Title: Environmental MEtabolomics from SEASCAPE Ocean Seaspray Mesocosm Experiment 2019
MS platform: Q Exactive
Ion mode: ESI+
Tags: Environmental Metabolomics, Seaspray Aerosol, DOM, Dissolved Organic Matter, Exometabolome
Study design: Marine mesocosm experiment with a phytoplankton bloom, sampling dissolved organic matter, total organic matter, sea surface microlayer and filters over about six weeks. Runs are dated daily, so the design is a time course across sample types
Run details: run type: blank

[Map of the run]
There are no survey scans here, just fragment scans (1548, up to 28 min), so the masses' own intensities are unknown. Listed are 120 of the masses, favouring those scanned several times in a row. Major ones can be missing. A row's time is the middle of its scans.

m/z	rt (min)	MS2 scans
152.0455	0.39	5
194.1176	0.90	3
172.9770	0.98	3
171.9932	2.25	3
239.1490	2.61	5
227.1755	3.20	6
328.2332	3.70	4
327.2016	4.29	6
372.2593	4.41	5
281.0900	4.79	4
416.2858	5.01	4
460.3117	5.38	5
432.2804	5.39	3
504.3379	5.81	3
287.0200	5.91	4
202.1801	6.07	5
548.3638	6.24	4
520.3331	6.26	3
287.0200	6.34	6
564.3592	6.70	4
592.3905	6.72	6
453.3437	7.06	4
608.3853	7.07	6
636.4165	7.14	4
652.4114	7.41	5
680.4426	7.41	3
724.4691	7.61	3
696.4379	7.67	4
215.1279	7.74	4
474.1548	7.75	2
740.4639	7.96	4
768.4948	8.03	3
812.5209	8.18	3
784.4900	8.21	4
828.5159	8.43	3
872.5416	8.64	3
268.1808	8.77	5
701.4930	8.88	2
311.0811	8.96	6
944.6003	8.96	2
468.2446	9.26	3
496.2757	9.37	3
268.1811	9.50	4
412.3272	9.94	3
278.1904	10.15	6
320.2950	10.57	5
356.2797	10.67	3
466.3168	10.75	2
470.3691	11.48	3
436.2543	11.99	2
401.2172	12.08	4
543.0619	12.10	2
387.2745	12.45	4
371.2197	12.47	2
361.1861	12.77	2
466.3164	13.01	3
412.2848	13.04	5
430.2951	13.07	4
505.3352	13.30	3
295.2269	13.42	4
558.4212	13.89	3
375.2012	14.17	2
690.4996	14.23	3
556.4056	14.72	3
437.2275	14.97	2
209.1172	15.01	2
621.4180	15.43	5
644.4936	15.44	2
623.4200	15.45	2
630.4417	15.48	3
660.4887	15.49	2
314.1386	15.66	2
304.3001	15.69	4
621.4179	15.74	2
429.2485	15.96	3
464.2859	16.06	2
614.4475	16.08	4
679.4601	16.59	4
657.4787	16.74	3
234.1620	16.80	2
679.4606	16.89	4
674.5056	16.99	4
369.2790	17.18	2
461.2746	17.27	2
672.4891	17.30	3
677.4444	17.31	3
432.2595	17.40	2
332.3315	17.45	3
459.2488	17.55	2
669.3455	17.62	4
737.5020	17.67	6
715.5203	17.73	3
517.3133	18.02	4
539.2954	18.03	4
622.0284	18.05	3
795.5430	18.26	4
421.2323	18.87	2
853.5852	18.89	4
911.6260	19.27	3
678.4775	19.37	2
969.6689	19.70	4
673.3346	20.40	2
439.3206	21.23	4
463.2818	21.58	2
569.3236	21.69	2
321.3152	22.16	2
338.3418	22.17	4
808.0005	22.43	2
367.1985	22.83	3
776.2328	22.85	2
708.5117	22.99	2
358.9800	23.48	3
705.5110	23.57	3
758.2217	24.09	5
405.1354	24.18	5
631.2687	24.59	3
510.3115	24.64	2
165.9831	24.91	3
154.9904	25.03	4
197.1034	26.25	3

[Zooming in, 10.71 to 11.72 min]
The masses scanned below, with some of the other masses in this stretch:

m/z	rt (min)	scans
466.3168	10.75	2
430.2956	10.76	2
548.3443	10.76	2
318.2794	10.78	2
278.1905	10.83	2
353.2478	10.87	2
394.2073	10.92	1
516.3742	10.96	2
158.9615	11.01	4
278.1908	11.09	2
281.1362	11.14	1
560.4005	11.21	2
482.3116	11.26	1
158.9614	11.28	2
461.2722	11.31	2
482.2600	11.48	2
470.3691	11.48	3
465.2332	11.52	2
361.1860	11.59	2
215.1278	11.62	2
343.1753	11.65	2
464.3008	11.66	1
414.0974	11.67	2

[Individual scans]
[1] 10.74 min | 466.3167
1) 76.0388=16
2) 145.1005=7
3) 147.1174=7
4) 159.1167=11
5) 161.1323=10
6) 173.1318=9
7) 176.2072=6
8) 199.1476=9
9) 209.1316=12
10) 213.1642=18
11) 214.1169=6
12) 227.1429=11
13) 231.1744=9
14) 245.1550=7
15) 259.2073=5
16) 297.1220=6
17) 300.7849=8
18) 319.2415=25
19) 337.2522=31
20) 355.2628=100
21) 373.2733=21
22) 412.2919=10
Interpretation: [M+H]+ of C26H43NO6; probably CC(CCC(=O)O)C1CCC2C3C(O)CC4CC(NCC(=O)O)CCC4(C)C3CC(O)C12C or a near isomer. Likely class: Steroids and steroid derivatives.
Annotated peaks: 373.2733 = C24H37O3+; 355.2628 = C24H35O2+; 337.2522 = C24H33O+; 319.2415 = C24H31+; 231.1744 = C16H23O+; 227.1429 = C16H19O+; 213.1642 = C16H21+; 209.1316 = C16H17+; 199.1476 = C15H19+; 173.1318 = C13H17+; 161.1323 = C12H17+; 159.1167 = C12H15+; 147.1174 = C11H15+; 145.1005 = C11H13+; 76.0388 = C2H6NO2+
Structure candidates for C26H43NO6 [M+H]+, most likely first: CC(CCC(=O)O)C1CCC2C3C(O)CC4CC(NCC(=O)O)CCC4(C)C3CC(O)C12C (0.18); CC(CCC(=O)O)C1CCC2C3C(O)CC4CC(OC(=O)CN)CCC4(C)C3CC(O)C12C (0.12); CC(CCC(=O)NCC(=O)O)C1CCC2C3(O)CCC4CC(O)CCC4(C)C3CC(O)C12C (0.04); glycocholic acid, CC(CCC(=O)NCC(=O)O)C1CCC2C3C(O)CC4CC(O)CCC4(C)C3CC(O)C12C (0.03); none of these (0.63)

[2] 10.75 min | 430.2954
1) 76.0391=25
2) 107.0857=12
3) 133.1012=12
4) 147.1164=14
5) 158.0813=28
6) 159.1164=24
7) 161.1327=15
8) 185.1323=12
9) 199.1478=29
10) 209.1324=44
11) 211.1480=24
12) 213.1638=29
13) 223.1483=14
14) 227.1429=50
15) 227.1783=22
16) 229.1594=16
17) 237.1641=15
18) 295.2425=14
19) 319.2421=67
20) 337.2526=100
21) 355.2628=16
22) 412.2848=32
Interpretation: Elutes with scan 1, and the two masses fit one molecule, C26H43NO6, as [M+H]+ there and [M+H-2H2O]+ here. Going by this scan only: glycocholic acid, C26H43NO6, [M+H-2H2O]+, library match (level 2). SMILES CC(CCC(=O)NCC(=O)O)C1CCC2C3C(O)CC4CC(O)CCC4(C)C3CC(O)C12C. Class: Steroids and steroid derivatives.
Annotated peaks: 412.2848 = C26H38NO3+; 337.2526 = C24H33O+; 319.2421 = C24H31+; 295.2425 = C22H31+; 237.1641 = C18H21+; 229.1594 = C16H21O+; 227.1783 = C17H23+; 227.1429 = C16H19O+; 223.1483 = C17H19+; 213.1638 = C16H21+; 211.1480 = C16H19+; 209.1324 = C16H17+; 199.1478 = C15H19+; 185.1323 = C14H17+; 161.1327 = C12H17+; 159.1164 = C12H15+; 158.0813 = C7H12NO3+ from *C(C)CCC(=O)NCC(=O)O; 147.1164 = C11H15+; 133.1012 = C10H13+; 107.0857 = C8H11+; 76.0391 = C2H6NO2+

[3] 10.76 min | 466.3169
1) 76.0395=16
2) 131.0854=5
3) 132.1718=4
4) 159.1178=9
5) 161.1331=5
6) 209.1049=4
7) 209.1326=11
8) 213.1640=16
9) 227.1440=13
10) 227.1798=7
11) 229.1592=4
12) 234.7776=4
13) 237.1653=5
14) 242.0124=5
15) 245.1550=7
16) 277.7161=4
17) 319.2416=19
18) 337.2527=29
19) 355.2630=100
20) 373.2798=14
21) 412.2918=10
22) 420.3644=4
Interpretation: [M+H]+ of C26H43NO6; probably CC(CCC(=O)O)C1CCC2C3C(O)CC4CC(NCC(=O)O)CCC4(C)C3CC(O)C12C or a near isomer. Likely class: Steroids and steroid derivatives.
Annotated peaks: 355.2630 = C24H35O2+; 337.2527 = C24H33O+; 319.2416 = C24H31+; 229.1592 = C16H21O+; 227.1798 = C17H23+; 213.1640 = C16H21+; 209.1326 = C16H17+; 161.1331 = C12H17+; 131.0854 = C10H11+; 76.0395 = C2H6NO2+
Structure candidates for C26H43NO6 [M+H]+, most likely first: CC(CCC(=O)O)C1CCC2C3C(O)CC4CC(NCC(=O)O)CCC4(C)C3CC(O)C12C (0.24); CC(CCC(=O)O)C1CCC2C3C(O)CC4CC(OC(=O)CN)CCC4(C)C3CC(O)C12C (0.18); CC(CCC=O)C1CCC2C3C(O)CC4CC(O)(NCC(=O)O)CCC4(C)C3CC(O)C12C (0.04); none of these (0.54)

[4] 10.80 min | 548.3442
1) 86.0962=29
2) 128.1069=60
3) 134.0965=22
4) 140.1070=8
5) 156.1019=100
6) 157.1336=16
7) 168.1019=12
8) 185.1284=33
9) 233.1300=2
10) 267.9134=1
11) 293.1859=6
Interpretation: Best ion formula, uncertain: C28H46N5O6+.
Annotated peaks: 293.1859 = C16H25N2O3+; 185.1284 = C9H17N2O2+; 168.1019 = C9H14NO2+; 157.1336 = C8H17N2O+; 156.1019 = C8H14NO2+; 140.1070 = C8H14NO+; 134.0965 = C9H12N+; 128.1069 = C7H14NO+; 86.0962 = C5H12N+

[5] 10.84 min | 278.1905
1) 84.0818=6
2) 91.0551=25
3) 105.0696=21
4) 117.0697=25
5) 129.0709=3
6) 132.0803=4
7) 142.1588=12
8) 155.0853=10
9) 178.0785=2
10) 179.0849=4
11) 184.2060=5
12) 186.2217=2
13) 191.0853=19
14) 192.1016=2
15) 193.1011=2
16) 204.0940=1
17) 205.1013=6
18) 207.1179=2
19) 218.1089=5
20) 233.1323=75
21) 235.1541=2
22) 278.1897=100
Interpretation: Ion formula C20H24N+; adduct and structure open. Likely class: Dibenzocycloheptenes.
Annotated peaks: 278.1897 = C20H24N+ (precursor); 233.1323 = C18H17+; 205.1013 = C16H13+; 191.0853 = C15H11+; 179.0849 = C14H11+; 155.0853 = C12H11+; 132.0803 = C9H10N+; 117.0697 = C9H9+; 105.0696 = C8H9+; 91.0551 = C7H7+

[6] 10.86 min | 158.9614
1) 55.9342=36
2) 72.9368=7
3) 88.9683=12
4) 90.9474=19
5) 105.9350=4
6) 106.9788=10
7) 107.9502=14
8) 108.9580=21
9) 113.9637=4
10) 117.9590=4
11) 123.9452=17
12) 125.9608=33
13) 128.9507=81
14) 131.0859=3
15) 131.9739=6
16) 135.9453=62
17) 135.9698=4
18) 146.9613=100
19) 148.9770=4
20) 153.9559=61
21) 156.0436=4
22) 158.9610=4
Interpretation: Reads as salt cluster ion.

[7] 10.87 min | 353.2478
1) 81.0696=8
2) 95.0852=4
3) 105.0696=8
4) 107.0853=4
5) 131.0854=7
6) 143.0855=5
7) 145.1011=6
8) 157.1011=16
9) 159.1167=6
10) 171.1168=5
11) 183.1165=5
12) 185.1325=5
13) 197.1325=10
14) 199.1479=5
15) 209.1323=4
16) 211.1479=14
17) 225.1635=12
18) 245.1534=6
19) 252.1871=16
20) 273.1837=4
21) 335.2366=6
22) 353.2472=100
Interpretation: Ion formula C24H33O2+; adduct and structure open. Likely class: Steroids and steroid derivatives.
Annotated peaks: 353.2472 = C24H33O2+ (precursor); 335.2366 = C24H31O+; 252.1871 = C19H24+•; 245.1534 = C16H21O2+; 225.1635 = C17H21+; 211.1479 = C16H19+; 209.1323 = C16H17+; 199.1479 = C15H19+; 197.1325 = C15H17+; 185.1325 = C14H17+; 183.1165 = C14H15+; 171.1168 = C13H15+; 159.1167 = C12H15+; 157.1011 = C12H13+; 145.1011 = C11H13+; 143.0855 = C11H11+; 131.0854 = C10H11+; 107.0853 = C8H11+; 105.0696 = C8H9+; 95.0852 = C7H11+; 81.0696 = C6H9+

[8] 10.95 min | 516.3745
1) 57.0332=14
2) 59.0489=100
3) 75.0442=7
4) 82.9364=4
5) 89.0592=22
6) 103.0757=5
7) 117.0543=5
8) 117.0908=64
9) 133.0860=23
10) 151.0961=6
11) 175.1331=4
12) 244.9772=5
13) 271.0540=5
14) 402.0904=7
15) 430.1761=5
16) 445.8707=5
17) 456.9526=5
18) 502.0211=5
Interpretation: C24H54NO10+; most likely C24H50O10 as [M+NH4]+. No structure assigned. Likely class: Organooxygen compounds.
Annotated peaks: 175.1331 = C9H19O3+; 151.0961 = C6H15O4+; 133.0860 = C6H13O3+; 117.0908 = C6H13O2+; 117.0543 = C5H9O3+; 103.0757 = C5H11O2+; 89.0592 = C4H9O2+; 75.0442 = C3H7O2+; 59.0489 = C3H7O+; 57.0332 = C3H5O+
Structure candidates for C24H50O10 [M+NH4]+, most likely first: CC(CO)OCC(C)OCC(C)OCC(C)OCC(C)OCC(C)OCCOCCOCCO (in silico) (0.10); CC(O)COC(C)COC(C)COC(C)COC(C)COC(C)COC(C)COC(CO)CO (in silico) (0.05); none of these (0.85)

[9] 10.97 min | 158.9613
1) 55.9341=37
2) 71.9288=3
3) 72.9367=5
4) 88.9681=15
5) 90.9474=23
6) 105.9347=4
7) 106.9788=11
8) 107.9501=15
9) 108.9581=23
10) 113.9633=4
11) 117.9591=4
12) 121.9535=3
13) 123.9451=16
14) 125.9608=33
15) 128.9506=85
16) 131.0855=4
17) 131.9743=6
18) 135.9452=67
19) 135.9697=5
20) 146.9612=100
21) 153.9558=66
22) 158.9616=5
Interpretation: Reads as salt cluster ion.

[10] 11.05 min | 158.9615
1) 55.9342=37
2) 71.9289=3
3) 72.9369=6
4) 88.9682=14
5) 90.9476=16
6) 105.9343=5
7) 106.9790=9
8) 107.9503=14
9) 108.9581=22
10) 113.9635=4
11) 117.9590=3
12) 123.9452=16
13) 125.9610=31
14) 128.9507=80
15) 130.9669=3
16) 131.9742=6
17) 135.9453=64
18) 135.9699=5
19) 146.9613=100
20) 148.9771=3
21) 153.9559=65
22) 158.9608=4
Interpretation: Reads as salt cluster ion.

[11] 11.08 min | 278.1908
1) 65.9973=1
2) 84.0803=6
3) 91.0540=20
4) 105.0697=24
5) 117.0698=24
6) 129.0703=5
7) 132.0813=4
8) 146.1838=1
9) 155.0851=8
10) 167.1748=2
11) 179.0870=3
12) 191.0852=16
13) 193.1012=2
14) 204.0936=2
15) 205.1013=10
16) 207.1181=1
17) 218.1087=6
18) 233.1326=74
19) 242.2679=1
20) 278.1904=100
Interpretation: Putatively Amitriptyline (C20H23N, [M+H]+): CN(C)CCC=C1c2ccccc2CCc2ccccc21. Class: Benzenoids / Dibenzocycloheptenes.
Annotated peaks: 278.1904 = C20H24N+ (precursor); 233.1326 = C18H17+; 205.1013 = C16H13+ from *C=C1c2ccccc2CCc2ccccc21; 193.1012 = C15H13+; 191.0852 = C15H11+; 155.0851 = C12H11+; 129.0703 = C10H9+; 117.0698 = C9H9+; 105.0697 = C8H9+; 91.0540 = C7H7+ benzyl/tropylium; 84.0803 = C5H10N+

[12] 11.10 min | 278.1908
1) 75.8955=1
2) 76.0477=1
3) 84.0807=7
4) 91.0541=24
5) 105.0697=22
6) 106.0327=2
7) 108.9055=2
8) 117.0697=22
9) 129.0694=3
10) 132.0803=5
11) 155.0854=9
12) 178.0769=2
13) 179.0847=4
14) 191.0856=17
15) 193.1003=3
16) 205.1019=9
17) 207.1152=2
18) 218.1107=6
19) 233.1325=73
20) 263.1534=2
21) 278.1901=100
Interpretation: Ion formula C20H24N+; adduct and structure open. Likely class: Dibenzocycloheptenes.
Annotated peaks: 278.1901 = C20H24N+ (precursor); 233.1325 = C18H17+; 205.1019 = C16H13+; 193.1003 = C15H13+; 191.0856 = C15H11+; 179.0847 = C14H11+; 155.0854 = C12H11+; 132.0803 = C9H10N+; 129.0694 = C10H9+; 117.0697 = C9H9+; 105.0697 = C8H9+; 91.0541 = C7H7+; 84.0807 = C5H10N+

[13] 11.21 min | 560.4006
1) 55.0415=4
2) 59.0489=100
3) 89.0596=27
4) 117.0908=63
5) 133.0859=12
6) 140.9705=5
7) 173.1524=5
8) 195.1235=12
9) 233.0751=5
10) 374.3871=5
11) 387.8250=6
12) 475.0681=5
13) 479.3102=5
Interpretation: C26H58NO11+; most likely C26H54O11 as [M+NH4]+. No structure assigned. Likely class: Organooxygen compounds.
Annotated peaks: 195.1235 = C8H19O5+; 133.0859 = C6H13O3+; 117.0908 = C6H13O2+; 89.0596 = C4H9O2+; 59.0489 = C3H7O+
Structure candidates for C26H54O11 [M+NH4]+, most likely first: CC(CO)OCC(C)OCC(C)OCC(C)OCC(C)OCC(C)OCCOCCOCCOCCO (in silico) (0.16); CC(O)COCC(COCC(C)O)(COCC(C)OCC(C)O)COCC(C)OCC(C)OCC(C)O (0.03); none of these (0.81)

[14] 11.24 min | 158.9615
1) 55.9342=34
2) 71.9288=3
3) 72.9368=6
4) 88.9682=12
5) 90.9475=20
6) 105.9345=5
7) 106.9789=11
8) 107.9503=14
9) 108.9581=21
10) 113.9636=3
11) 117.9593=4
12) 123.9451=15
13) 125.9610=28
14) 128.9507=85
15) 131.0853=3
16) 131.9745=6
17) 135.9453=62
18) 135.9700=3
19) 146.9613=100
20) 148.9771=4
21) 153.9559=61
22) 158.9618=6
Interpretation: Reads as salt cluster ion.

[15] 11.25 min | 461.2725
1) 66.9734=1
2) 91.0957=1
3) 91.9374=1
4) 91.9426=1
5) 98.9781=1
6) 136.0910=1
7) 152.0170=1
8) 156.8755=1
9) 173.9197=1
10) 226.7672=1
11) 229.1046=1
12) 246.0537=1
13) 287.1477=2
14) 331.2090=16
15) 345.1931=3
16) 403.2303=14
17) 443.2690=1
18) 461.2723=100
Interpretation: C21H42NaO9+; most likely C21H42O9 as [M+Na]+. No structure assigned. A better scan would help confirm this.
Annotated peaks: 461.2723 = C21H42NaO9+ (precursor); 403.2303 = C18H36NaO8+; 331.2090 = C15H32NaO6+; 229.1046 = C9H18NaO5+
Structure candidates for C21H42O9 [M+Na]+, most likely first: CC(O)COC(C)COC(C)COC(C)COC(C)COC(C)COCCC(=O)O (0.13); CCCCCCOCCOCCOCCOCCOCCOCCOCCC(=O)O (0.13); CC(O)COC(C)COC(C)COC(C)COC(C)COC(C)COC(C)C(=O)O (in silico) (0.07); none of these (0.67)

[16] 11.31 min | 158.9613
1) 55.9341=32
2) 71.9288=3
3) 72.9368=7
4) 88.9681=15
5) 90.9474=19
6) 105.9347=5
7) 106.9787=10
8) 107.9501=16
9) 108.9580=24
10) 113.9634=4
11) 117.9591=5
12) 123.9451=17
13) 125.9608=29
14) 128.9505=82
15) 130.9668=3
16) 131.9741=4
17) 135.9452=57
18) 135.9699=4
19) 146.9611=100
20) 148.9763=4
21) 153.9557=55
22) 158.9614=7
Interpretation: Reads as salt cluster ion.

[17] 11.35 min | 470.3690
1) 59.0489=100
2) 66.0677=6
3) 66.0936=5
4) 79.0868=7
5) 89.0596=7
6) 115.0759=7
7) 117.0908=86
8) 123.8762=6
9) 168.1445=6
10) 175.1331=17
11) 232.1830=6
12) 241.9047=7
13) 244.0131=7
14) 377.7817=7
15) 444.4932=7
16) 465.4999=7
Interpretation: C23H52NO8+; most likely C23H48O8 as [M+NH4]+. No structure assigned. Likely class: Organooxygen compounds.
Annotated peaks: 175.1331 = C9H19O3+; 117.0908 = C6H13O2+; 115.0759 = C6H11O2+; 89.0596 = C4H9O2+; 59.0489 = C3H7O+
Structure candidates for C23H48O8 [M+NH4]+, most likely first: CCOCC(C)OCC(C)OCC(C)OCC(C)OCC(C)OCC(C)OCC(C)O (0.19); CCOC(C)COC(C)COC(C)COC(C)COC(C)COC(C)COC(C)CO (0.18); none of these (0.63)

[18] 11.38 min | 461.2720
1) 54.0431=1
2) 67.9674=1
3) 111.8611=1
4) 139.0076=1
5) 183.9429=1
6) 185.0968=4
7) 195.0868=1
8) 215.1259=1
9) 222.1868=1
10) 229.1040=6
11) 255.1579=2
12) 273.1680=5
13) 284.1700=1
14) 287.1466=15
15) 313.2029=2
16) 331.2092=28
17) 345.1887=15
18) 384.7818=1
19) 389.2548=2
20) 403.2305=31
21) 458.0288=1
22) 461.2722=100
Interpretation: C21H42NaO9+; most likely C21H42O9 as [M+Na]+. No structure assigned.
Annotated peaks: 461.2722 = C21H42NaO9+ (precursor); 403.2305 = C18H36NaO8+; 345.1887 = C15H30NaO7+; 331.2092 = C15H32NaO6+; 287.1466 = C12H24NaO6+; 273.1680 = C12H26NaO5+; 229.1040 = C9H18NaO5+; 215.1259 = C9H20NaO4+; 185.0968 = C13H13O+
Structure candidates for C21H42O9 [M+Na]+, most likely first: CC(O)COC(C)COC(C)COC(C)COC(C)COC(C)COC(C)C(=O)O (in silico) (0.08); CC(O)COC(C)COC(C)COC(C)COC(C)COC(C)COCCC(=O)O (0.06); CC(=O)COC(C)COC(CO)COC(C)COC(C)COC(C)COC(C)CO (in silico) (0.05); none of these (0.81)

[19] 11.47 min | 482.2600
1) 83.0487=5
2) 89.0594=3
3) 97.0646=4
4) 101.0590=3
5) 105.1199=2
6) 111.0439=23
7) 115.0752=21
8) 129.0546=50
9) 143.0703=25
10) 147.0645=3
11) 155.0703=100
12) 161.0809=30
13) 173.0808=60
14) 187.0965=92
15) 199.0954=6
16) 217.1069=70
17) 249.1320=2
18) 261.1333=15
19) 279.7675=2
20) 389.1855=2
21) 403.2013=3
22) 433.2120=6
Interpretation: C21H40NO11+; most likely C21H36O11 as [M+NH4]+. No structure assigned.
Annotated peaks: 261.1333 = C12H21O6+; 217.1069 = C10H17O5+; 199.0954 = C10H15O4+; 187.0965 = C9H15O4+; 173.0808 = C8H13O4+; 161.0809 = C7H13O4+; 155.0703 = C8H11O3+; 143.0703 = C7H11O3+; 129.0546 = C6H9O3+; 115.0752 = C6H11O2+; 111.0439 = C6H7O2+; 83.0487 = C5H7O+

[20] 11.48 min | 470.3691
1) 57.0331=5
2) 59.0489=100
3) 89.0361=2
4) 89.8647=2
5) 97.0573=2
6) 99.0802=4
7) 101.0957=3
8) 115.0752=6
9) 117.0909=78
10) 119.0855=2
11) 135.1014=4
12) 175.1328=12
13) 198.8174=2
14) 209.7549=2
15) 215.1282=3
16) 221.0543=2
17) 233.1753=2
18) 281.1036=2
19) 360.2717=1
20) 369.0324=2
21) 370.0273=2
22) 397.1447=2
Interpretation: C23H52NO8+; most likely C23H48O8 as [M+NH4]+. No structure assigned. Likely class: Organooxygen compounds.
Annotated peaks: 175.1328 = C9H19O3+; 117.0909 = C6H13O2+; 115.0752 = C6H11O2+; 59.0489 = C3H7O+; 57.0331 = C3H5O+
Structure candidates for C23H48O8 [M+NH4]+, most likely first: CCOCC(C)OCC(C)OCC(C)OCC(C)OCC(C)OCC(C)OCC(C)O (0.19); CCOC(C)COC(C)COC(C)COC(C)COC(C)COC(C)COC(C)CO (0.18); none of these (0.63)

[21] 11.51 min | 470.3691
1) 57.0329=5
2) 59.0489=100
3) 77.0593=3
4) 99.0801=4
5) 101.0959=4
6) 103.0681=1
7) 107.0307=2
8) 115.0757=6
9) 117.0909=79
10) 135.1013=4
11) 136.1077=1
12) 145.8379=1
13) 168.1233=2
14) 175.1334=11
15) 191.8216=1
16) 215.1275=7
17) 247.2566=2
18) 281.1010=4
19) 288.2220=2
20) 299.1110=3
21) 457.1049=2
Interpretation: C23H52NO8+; most likely C23H48O8 as [M+NH4]+. No structure assigned. Likely class: Organooxygen compounds.
Annotated peaks: 215.1275 = C11H19O4+; 175.1334 = C9H19O3+; 117.0909 = C6H13O2+; 115.0757 = C6H11O2+; 101.0959 = C6H13O+; 99.0801 = C6H11O+; 59.0489 = C3H7O+; 57.0329 = C3H5O+
Structure candidates for C23H48O8 [M+NH4]+, most likely first: CCOCC(C)OCC(C)OCC(C)OCC(C)OCC(C)OCC(C)OCC(C)O (0.19); CCOC(C)COC(C)COC(C)COC(C)COC(C)COC(C)COC(C)CO (0.18); none of these (0.63)

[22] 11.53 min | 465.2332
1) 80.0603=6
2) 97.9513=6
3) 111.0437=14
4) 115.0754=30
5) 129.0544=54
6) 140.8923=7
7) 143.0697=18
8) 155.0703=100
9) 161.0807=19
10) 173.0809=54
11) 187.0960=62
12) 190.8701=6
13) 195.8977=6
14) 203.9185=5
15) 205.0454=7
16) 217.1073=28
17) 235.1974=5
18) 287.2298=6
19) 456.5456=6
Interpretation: Elutes with scan 19, and the two masses fit one molecule, C21H36O11, as [M+NH4]+ there and [M+H]+ here. So this ion is probably C21H37O11+.
Annotated peaks: 217.1073 = C10H17O5+; 187.0960 = C9H15O4+; 173.0809 = C8H13O4+; 161.0807 = C7H13O4+; 155.0703 = C8H11O3+; 143.0697 = C7H11O3+; 129.0544 = C6H9O3+; 115.0754 = C6H11O2+; 111.0437 = C6H7O2+

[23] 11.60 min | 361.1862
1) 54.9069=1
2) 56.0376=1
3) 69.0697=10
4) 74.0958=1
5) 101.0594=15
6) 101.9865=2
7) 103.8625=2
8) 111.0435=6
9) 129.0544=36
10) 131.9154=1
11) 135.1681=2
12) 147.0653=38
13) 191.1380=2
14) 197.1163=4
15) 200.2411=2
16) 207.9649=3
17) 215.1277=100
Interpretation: C17H29O8+; most likely C17H28O8 as [M+H]+. No structure assigned. Likely class: Carboxylic acids and derivatives.
Annotated peaks: 215.1277 = C11H19O4+; 147.0653 = C6H11O4+; 129.0544 = C6H9O3+; 111.0435 = C6H7O2+; 101.0594 = C5H9O2+; 69.0697 = C5H9+
Structure candidates for C17H28O8 [M+H]+, most likely first: CC(C)(COC(=O)CCCCC(=O)O)COC(=O)CCCCC(=O)O (0.46); 6-[5-(5-carboxypentanoyloxy)pentoxy]-6-oxohexanoic acid, O=C(O)CCCCC(=O)OCCCCCOC(=O)CCCCC(=O)O (0.10); 6-[3-(5-carboxypentanoyloxy)pentoxy]-6-oxohexanoic acid, CCC(CCOC(=O)CCCCC(=O)O)OC(=O)CCCCC(=O)O (0.09); 6-[2-(5-carboxypentanoyloxy)pentoxy]-6-oxohexanoic acid, CCCC(COC(=O)CCCCC(=O)O)OC(=O)CCCCC(=O)O (0.05); 6-[4-(5-carboxypentanoyloxy)pentoxy]-6-oxohexanoic acid, CC(CCCOC(=O)CCCCC(=O)O)OC(=O)CCCCC(=O)O (0.04); none of these (0.26)

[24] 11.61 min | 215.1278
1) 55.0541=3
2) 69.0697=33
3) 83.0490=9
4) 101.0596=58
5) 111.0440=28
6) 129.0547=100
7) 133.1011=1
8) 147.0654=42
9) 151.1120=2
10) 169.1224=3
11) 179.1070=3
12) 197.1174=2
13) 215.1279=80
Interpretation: Ion formula C11H19O4+; adduct and structure open.
Annotated peaks: 215.1279 = C11H19O4+ (precursor); 147.0654 = C6H11O4+; 129.0547 = C6H9O3+; 111.0440 = C6H7O2+; 101.0596 = C5H9O2+; 83.0490 = C5H7O+; 69.0697 = C5H9+

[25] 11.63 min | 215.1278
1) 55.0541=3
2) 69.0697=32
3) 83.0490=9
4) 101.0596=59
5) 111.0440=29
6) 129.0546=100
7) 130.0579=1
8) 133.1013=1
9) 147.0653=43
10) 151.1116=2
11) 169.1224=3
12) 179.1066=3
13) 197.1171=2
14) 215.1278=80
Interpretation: Ion formula C11H19O4+; adduct and structure open.
Annotated peaks: 215.1278 = C11H19O4+ (precursor); 147.0653 = C6H11O4+; 129.0546 = C6H9O3+; 111.0440 = C6H7O2+; 101.0596 = C5H9O2+; 83.0490 = C5H7O+; 69.0697 = C5H9+

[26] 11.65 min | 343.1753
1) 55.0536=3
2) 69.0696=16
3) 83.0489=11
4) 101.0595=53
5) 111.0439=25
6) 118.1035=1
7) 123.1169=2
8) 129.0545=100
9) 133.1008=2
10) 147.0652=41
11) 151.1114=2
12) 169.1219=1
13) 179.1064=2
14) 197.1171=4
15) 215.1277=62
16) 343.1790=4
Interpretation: Comes out with scan 23, and together they fit one molecule, C17H28O8, as [M+H]+ there and [M+H-H2O]+ here. So this ion is probably C17H27O7+.
Annotated peaks: 343.1790 = C17H27O7+ (precursor); 215.1277 = C11H19O4+; 147.0652 = C6H11O4+; 129.0545 = C6H9O3+; 111.0439 = C6H7O2+; 101.0595 = C5H9O2+; 83.0489 = C5H7O+; 69.0696 = C5H9+

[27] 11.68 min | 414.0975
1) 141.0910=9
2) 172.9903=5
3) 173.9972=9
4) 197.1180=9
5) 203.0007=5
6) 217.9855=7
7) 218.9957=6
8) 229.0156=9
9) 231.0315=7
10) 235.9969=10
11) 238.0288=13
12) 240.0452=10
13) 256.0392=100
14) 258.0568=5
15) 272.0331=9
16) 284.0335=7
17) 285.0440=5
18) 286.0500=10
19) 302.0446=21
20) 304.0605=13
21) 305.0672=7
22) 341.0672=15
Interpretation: Probably not a sample metabolite as such: iron adduct ion, FeC17H26O8+.

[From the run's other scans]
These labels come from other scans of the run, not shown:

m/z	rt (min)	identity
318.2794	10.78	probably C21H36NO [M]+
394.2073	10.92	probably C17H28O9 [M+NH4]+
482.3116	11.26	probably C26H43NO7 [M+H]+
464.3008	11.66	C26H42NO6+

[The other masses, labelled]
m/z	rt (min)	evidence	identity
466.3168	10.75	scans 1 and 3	likely CC(CCC(=O)O)C1CCC2C3C(O)CC4CC(NCC(=O)O)CCC4(C)C3CC(O)C12C or an isomer, C26H43NO6 [M+H]+
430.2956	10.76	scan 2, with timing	putatively glycocholic acid, C26H43NO6 [M+H-2H2O]+, though it may just be [M+H-2H2O]+ of the molecule that gives 466.3168 (C26H43NO6)
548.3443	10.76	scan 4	tentatively C28H46N5O6+
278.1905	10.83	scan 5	C20H24N+
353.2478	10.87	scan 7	C24H33O2+
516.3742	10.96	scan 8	probably C24H50O10 [M+NH4]+
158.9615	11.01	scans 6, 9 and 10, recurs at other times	probably a salt cluster ion (perhaps background, or a peak's tail)
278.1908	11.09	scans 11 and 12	putatively Amitriptyline, C20H23N [M+H]+
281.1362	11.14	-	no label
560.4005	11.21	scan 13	probably C26H54O11 [M+NH4]+
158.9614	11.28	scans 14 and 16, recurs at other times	probably a salt cluster ion (perhaps background, or a peak's tail)
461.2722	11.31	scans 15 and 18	probably C21H42O9 [M+Na]+
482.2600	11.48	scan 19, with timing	probably [M+NH4]+ of the molecule that gives 465.2332 (C21H36O11)
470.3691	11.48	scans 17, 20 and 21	probably C23H48O8 [M+NH4]+
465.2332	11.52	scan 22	probably C21H36O11 [M+H]+
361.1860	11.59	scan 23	probably C17H28O8 [M+H]+
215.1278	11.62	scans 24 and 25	C11H19O4+
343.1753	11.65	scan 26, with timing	probably [M+H-H2O]+ of the molecule that gives 361.1860 (C17H28O8)
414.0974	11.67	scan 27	probably an iron adduct ion

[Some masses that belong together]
- At 11.52 min, 2 masses probably come from one molecule, C21H36O11: 465.2332 [M+H]+ and 482.2600 [M+NH4]+.
- At 11.59 min, 2 masses probably come from one molecule, C17H28O8: 361.1860 [M+H]+ and 343.1753 [M+H-H2O]+.